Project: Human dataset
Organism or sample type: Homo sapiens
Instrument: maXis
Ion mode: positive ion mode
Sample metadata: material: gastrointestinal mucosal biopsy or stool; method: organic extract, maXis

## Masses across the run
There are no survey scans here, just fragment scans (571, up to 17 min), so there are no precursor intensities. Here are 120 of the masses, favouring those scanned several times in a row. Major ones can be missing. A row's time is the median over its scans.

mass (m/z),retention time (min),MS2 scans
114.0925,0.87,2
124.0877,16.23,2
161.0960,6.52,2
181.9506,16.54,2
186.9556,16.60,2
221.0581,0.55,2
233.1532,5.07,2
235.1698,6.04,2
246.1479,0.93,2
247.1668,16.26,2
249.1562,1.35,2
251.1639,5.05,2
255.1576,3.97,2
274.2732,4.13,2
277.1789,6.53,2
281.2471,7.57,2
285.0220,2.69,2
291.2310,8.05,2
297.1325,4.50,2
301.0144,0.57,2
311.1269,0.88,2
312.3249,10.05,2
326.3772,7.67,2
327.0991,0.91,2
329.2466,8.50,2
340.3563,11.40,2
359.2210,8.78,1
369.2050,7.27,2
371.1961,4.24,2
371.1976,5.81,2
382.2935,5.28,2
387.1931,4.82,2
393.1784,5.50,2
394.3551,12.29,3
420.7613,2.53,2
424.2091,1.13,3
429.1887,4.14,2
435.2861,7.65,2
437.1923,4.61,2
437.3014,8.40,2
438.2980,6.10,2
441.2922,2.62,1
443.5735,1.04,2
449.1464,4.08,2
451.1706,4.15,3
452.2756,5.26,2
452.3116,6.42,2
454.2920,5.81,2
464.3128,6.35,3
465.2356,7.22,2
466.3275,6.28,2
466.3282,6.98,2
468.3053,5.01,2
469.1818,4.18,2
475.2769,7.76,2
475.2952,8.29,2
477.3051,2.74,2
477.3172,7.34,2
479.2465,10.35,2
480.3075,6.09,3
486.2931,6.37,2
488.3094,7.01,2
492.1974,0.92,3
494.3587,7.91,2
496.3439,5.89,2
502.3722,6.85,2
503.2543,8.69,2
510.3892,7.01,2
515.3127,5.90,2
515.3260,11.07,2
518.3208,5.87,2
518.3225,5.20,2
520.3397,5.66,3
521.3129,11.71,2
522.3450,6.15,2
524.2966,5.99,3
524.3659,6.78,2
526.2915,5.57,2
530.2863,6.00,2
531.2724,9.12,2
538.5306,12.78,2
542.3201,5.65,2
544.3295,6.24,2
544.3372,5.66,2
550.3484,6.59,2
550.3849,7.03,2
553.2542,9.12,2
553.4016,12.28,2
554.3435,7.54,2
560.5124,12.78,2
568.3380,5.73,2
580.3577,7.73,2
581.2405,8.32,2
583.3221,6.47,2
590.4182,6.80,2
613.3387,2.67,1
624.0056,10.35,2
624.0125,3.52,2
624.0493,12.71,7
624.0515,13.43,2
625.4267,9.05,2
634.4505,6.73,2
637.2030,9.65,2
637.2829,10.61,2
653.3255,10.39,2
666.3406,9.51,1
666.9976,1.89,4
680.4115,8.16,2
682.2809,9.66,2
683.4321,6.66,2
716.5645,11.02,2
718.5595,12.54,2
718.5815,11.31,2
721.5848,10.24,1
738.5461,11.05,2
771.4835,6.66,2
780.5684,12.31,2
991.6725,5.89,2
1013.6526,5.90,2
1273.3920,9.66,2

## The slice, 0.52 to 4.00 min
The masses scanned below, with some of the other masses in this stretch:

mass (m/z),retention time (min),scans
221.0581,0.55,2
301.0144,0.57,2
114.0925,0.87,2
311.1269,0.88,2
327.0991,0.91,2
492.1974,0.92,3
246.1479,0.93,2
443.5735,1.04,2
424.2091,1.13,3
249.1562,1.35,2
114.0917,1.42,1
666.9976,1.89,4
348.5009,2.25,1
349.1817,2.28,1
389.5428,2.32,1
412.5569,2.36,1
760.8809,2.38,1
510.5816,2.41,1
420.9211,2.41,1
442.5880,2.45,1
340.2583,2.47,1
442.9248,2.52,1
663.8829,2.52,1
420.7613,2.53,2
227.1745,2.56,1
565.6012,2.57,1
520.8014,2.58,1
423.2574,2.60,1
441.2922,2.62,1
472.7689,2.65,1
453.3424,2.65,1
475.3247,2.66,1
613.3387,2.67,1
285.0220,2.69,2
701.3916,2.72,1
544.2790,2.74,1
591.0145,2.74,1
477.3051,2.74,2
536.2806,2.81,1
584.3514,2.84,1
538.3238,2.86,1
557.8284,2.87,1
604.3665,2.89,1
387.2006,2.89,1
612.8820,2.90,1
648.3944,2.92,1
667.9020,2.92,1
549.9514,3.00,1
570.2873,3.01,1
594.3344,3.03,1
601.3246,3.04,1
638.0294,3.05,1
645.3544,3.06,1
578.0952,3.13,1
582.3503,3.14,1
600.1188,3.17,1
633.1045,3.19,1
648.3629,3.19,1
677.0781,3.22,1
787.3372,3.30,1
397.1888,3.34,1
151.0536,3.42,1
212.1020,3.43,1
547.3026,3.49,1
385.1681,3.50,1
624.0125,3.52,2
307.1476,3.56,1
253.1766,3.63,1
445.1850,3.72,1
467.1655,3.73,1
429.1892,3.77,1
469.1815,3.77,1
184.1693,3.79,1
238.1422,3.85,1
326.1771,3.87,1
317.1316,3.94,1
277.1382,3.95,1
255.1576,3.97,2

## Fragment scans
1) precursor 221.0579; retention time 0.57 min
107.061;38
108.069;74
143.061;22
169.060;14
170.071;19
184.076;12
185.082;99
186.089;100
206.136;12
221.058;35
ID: Likely formula C10H9ClN4 ([M+H]+, ion C10H10ClN4+).
Peaks: 107.061 C6H7N2+ | 143.061 C9H7N2+ loss of CH3ClN2 | 170.071 C10H8N3+ loss of H2ClN | 185.082 C10H9N4+ loss of HCl | 221.058 C10H10ClN4+ precursor

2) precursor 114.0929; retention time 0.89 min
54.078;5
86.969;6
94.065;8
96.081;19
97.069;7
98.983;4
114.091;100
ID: Mass differences fit H2O to 96.081. Fragments with one fitting formula: 96.081 C6H10N+.

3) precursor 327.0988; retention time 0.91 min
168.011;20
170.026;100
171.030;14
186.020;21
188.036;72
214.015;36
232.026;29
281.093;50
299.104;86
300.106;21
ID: Mass differences fit CO to 299.104, CH2O2 to 281.093. Formula candidates: C14H19N2O5S+, score 0.28.

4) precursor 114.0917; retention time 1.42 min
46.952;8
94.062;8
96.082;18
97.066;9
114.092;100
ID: Likely formula C6H11NO ([M+H]+, ion C6H12NO+).
Peaks: 96.082 C6H10N+ loss of H2O | 97.066 C6H9O+ loss of NH3 | 114.092 C6H12NO+ precursor

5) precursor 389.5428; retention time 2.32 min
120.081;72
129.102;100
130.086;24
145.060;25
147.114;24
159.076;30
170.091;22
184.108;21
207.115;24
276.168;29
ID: Fragments with one fitting formula: 145.060 C5H9N2O3+, 120.081 C8H10N+.

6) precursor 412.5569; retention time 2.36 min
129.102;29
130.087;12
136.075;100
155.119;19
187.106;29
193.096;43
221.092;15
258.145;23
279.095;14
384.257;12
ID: Fragments with one fitting formula: 155.119 C8H15N2O+.

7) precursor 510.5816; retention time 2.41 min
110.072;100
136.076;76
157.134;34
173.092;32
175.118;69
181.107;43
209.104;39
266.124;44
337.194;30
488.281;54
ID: Fragments with one fitting formula: 157.134 C8H17N2O+, 136.076 C8H10NO+.

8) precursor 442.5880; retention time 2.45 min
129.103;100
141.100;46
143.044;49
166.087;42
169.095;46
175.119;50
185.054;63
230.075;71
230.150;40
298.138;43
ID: Not annotated.

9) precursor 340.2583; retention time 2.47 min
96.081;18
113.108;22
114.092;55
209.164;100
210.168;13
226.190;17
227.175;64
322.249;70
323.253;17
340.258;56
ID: Tentatively O=C1CCCCCNC(=O)CCCCCNC(=O)CCCCCN1 or a related isomer (C18H33N3O3, [M+H]+).
Peaks: 96.081 C6H10N+ | 113.108 C6H13N2+ | 114.092 C6H12NO+ | 209.164 C12H21N2O+ | 226.190 C12H24N3O+ | 227.175 C12H23N2O2+ | 322.249 C18H32N3O2+ loss of H2O | 340.258 C18H34N3O3+ precursor
Structure candidates, most likely first: O=C1CCCCCNC(=O)CCCCCNC(=O)CCCCCN1 as [M+H]+, p=0.31 | 6-[6-(6-aminohexanoylamino)hexanoylamino]hexanoic acid, NCCCCCC(=O)NCCCCCC(=O)NCCCCCC(=O)O as [M+H-H2O]+, p=0.04 | not listed, p=0.65

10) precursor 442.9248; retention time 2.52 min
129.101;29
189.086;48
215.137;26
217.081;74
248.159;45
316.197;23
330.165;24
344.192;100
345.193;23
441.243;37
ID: Not annotated.

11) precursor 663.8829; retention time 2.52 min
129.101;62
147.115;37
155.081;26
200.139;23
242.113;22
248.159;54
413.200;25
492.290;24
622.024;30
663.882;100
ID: No annotation.

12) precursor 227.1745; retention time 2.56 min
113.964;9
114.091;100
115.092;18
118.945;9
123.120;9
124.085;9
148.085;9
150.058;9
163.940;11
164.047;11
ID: Tentative composition C12H23N2O2+.
Peaks: 114.091 C6H12NO+

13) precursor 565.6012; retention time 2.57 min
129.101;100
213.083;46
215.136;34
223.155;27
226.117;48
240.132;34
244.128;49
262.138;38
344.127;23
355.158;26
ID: Unassigned.

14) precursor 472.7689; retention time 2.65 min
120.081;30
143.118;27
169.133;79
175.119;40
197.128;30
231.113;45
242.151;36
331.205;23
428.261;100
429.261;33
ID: Fragments with one fitting formula: 120.081 C8H10N+.

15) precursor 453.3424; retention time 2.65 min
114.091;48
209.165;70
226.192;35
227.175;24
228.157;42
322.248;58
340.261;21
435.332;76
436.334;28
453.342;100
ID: Composition C24H45N4O4+; not identified further. This scan alone may not settle the call.
Peaks: 114.091 C6H12NO+ | 209.165 C12H21N2O+ | 227.175 C12H23N2O2+ | 322.248 C18H32N3O2+ | 435.332 C24H43N4O3+ loss of H2O | 453.342 C24H45N4O4+ precursor

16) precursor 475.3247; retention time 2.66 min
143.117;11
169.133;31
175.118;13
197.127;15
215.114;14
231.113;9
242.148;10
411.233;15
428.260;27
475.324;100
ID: Unassigned.

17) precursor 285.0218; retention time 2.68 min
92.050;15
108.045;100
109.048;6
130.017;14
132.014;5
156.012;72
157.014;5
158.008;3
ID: Tentatively Sulfachloropyridazine, Nc1ccc(S(=O)(=O)Nc2ccc(Cl)nn2)cc1 (C10H9ClN4O2S, [M+H]+).
Peaks: 92.050 C6H6N+ | 108.045 C6H6NO+ | 130.017 C4H5ClN3+ | 156.012 C6H6NO2S+
Structure candidates for C10H9ClN4O2S [M+H]+, most likely first: Sulfachloropyridazine, Nc1ccc(S(=O)(=O)Nc2ccc(Cl)nn2)cc1, p=0.52 | Sulfaclozine, Nc1ccc(S(=O)(=O)Nc2cncc(Cl)n2)cc1, p=0.06 | not listed, p=0.42

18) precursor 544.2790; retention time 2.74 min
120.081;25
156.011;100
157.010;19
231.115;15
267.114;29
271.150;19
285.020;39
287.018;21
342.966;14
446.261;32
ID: Fragments with one fitting formula: 120.081 C8H10N+.

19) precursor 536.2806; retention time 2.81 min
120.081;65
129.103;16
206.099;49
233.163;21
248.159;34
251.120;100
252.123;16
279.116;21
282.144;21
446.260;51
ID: Fragments with one fitting formula: 129.103 C6H13N2O+, 120.081 C8H10N+.

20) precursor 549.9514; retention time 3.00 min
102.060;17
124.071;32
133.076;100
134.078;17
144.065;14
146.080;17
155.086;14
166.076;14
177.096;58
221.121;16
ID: Fragments with one fitting formula: 146.080 C6H12NO3+, 144.065 C6H10NO3+.

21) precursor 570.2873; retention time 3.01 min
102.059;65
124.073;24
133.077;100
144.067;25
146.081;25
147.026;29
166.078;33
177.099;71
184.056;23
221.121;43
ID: Fragments with one fitting formula: 146.081 C6H12NO3+.

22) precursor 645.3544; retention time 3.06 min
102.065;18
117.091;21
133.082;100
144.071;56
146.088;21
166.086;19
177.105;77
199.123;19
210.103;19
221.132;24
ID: Fragments with one fitting formula: 102.065 C3H8N3O+.

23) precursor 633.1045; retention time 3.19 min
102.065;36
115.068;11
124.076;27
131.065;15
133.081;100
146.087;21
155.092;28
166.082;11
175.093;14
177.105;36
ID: Fragments with one fitting formula: 124.076 C7H10NO+, 102.065 C3H8N3O+.

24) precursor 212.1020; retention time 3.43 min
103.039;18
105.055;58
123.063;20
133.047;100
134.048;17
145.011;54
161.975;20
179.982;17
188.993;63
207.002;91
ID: Tentative composition C9H14N3O3+. Much of the strong signal is not assigned to this ion.

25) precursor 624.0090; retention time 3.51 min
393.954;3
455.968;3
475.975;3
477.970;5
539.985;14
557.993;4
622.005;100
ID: Reads as inorganic or metal-containing ion.

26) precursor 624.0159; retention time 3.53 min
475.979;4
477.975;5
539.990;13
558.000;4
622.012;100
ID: Reads as inorganic or metal-containing ion.

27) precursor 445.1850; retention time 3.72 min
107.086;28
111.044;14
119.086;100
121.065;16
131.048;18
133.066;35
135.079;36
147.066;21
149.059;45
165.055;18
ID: Tentative composition C24H29O8+.
Peaks: 107.086 C8H11+ | 111.044 C6H7O2+ | 119.086 C9H11+ | 121.065 C8H9O+ | 131.048 C9H7O+ | 133.066 C9H9O+ | 135.079 C9H11O+ | 149.059 C9H9O2+ | 165.055 C9H9O3+

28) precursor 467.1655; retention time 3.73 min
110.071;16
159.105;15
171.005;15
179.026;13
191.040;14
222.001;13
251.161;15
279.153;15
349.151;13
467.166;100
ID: Tentative composition C24H28NaO8+. This ion alone may not settle the call. Much of the strong signal is not assigned to this ion.

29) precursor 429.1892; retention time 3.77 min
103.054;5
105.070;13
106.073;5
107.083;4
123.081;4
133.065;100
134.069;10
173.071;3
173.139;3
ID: Tentative composition C24H29O7+.
Peaks: 103.054 C8H7+ | 105.070 C8H9+ | 123.081 C8H11O+ | 133.065 C9H9O+

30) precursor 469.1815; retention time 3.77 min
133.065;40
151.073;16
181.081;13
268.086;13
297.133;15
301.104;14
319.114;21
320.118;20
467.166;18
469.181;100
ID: Tentative composition C24H30NaO8+. This scan alone may not settle the call.

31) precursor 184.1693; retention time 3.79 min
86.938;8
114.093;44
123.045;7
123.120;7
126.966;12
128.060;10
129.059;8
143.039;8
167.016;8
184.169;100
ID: Likely formula C11H21NO ([M+H]+, ion C11H22NO+).

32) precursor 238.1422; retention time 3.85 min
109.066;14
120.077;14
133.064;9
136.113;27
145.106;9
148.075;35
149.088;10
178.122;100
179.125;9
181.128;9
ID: Tentative composition C13H20NO3+. This scan alone may not settle the call.
Peaks: 133.064 C9H9O+ | 148.075 C9H10NO+ loss of C4H10O2 | 178.122 C11H16NO+ loss of C2H4O2

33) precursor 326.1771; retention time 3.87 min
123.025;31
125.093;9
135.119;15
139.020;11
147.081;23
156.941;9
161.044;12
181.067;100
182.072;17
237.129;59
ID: Tentative composition C17H28NO3S+.
Peaks: 123.025 C7H7S+ | 139.020 C7H7OS+ | 147.081 C10H11O+ | 181.067 C10H13OS+ | 237.129 C14H21OS+ loss of C3H7NO2

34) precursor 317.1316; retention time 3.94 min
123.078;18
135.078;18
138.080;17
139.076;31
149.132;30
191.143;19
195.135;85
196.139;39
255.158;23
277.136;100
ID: Fragments with one fitting formula: 149.132 C11H17+.

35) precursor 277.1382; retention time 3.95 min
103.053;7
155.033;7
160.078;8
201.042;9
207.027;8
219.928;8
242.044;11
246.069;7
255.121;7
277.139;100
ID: Composition C14H22NaO4+; not identified further. This ion alone may not settle the call.

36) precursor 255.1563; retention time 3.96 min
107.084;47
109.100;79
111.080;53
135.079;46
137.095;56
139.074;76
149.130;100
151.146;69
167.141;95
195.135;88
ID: Tentative composition C14H23O4+. This scan alone may not settle the call. Much of the strong signal is not assigned to this ion.

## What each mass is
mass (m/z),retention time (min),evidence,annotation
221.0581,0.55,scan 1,probably C10H9ClN4 [M+H]+
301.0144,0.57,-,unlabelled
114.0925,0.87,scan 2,unlabelled
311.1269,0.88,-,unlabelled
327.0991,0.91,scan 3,unlabelled
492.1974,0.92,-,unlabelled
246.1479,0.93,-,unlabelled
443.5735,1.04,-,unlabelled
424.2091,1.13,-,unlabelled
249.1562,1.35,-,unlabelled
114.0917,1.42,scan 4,probably C6H11NO [M+H]+
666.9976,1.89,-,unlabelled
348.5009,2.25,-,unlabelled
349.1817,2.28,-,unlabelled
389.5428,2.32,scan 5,unlabelled
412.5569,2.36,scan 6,unlabelled
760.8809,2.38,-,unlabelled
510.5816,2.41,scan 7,unlabelled
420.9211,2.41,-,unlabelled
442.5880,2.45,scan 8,unlabelled
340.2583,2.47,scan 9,"tentatively O=C1CCCCCNC(=O)CCCCCNC(=O)CCCCCN1 or an isomer, C18H33N3O3 [M+H]+, usually a lab contaminant"
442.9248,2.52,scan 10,unlabelled
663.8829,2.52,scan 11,unlabelled
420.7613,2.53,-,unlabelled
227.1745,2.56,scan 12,tentatively C12H23N2O2+
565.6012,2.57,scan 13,unlabelled
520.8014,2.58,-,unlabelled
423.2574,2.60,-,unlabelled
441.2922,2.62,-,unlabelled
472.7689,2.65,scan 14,unlabelled
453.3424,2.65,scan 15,probably C24H45N4O4+
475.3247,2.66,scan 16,unlabelled
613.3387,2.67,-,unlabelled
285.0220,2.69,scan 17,"tentatively Sulfachloropyridazine, C10H9ClN4O2S [M+H]+, often an added standard"
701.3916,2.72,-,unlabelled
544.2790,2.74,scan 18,unlabelled
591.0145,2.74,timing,"probably [2M+Na]+ of the molecule that gives 285.0220 (tentatively Sulfachloropyridazine), often an added standard"
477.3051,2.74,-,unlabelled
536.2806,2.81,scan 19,unlabelled
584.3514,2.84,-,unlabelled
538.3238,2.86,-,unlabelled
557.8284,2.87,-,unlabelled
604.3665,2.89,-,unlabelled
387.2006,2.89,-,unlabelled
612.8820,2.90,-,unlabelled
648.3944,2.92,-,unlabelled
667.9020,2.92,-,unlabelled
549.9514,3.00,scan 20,unlabelled
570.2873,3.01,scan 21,unlabelled
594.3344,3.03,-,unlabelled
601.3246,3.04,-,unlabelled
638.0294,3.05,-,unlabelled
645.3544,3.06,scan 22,unlabelled
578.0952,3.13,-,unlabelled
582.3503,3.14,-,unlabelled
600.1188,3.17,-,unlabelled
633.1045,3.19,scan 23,unlabelled
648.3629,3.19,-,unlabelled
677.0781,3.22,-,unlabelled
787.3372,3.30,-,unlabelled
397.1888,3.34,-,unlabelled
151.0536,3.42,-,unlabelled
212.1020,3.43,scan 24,tentatively C9H14N3O3+ (the spectrum may be mixed)
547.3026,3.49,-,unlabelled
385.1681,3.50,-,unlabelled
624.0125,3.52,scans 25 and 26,probably an inorganic or metal-containing ion
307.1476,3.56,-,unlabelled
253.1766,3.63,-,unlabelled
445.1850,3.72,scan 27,tentatively C24H29O8+
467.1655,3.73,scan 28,tentatively C24H28NaO8+ (the spectrum may be mixed)
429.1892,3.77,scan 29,tentatively C24H29O7+
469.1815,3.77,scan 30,tentatively C24H30NaO8+
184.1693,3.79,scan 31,probably C11H21NO [M+H]+
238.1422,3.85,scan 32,tentatively C13H20NO3+
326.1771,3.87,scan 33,tentatively C17H28NO3S+
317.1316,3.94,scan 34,unlabelled
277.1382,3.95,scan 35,probably C14H22NaO4+
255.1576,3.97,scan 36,tentatively C14H23O4+ (the spectrum may be mixed)

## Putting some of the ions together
- At 2.69 min, 2 masses probably come from one molecule, tentatively Sulfachloropyridazine (C10H9ClN4O2S), often an added standard: 285.0220 [M+H]+ and 591.0145 [2M+Na]+.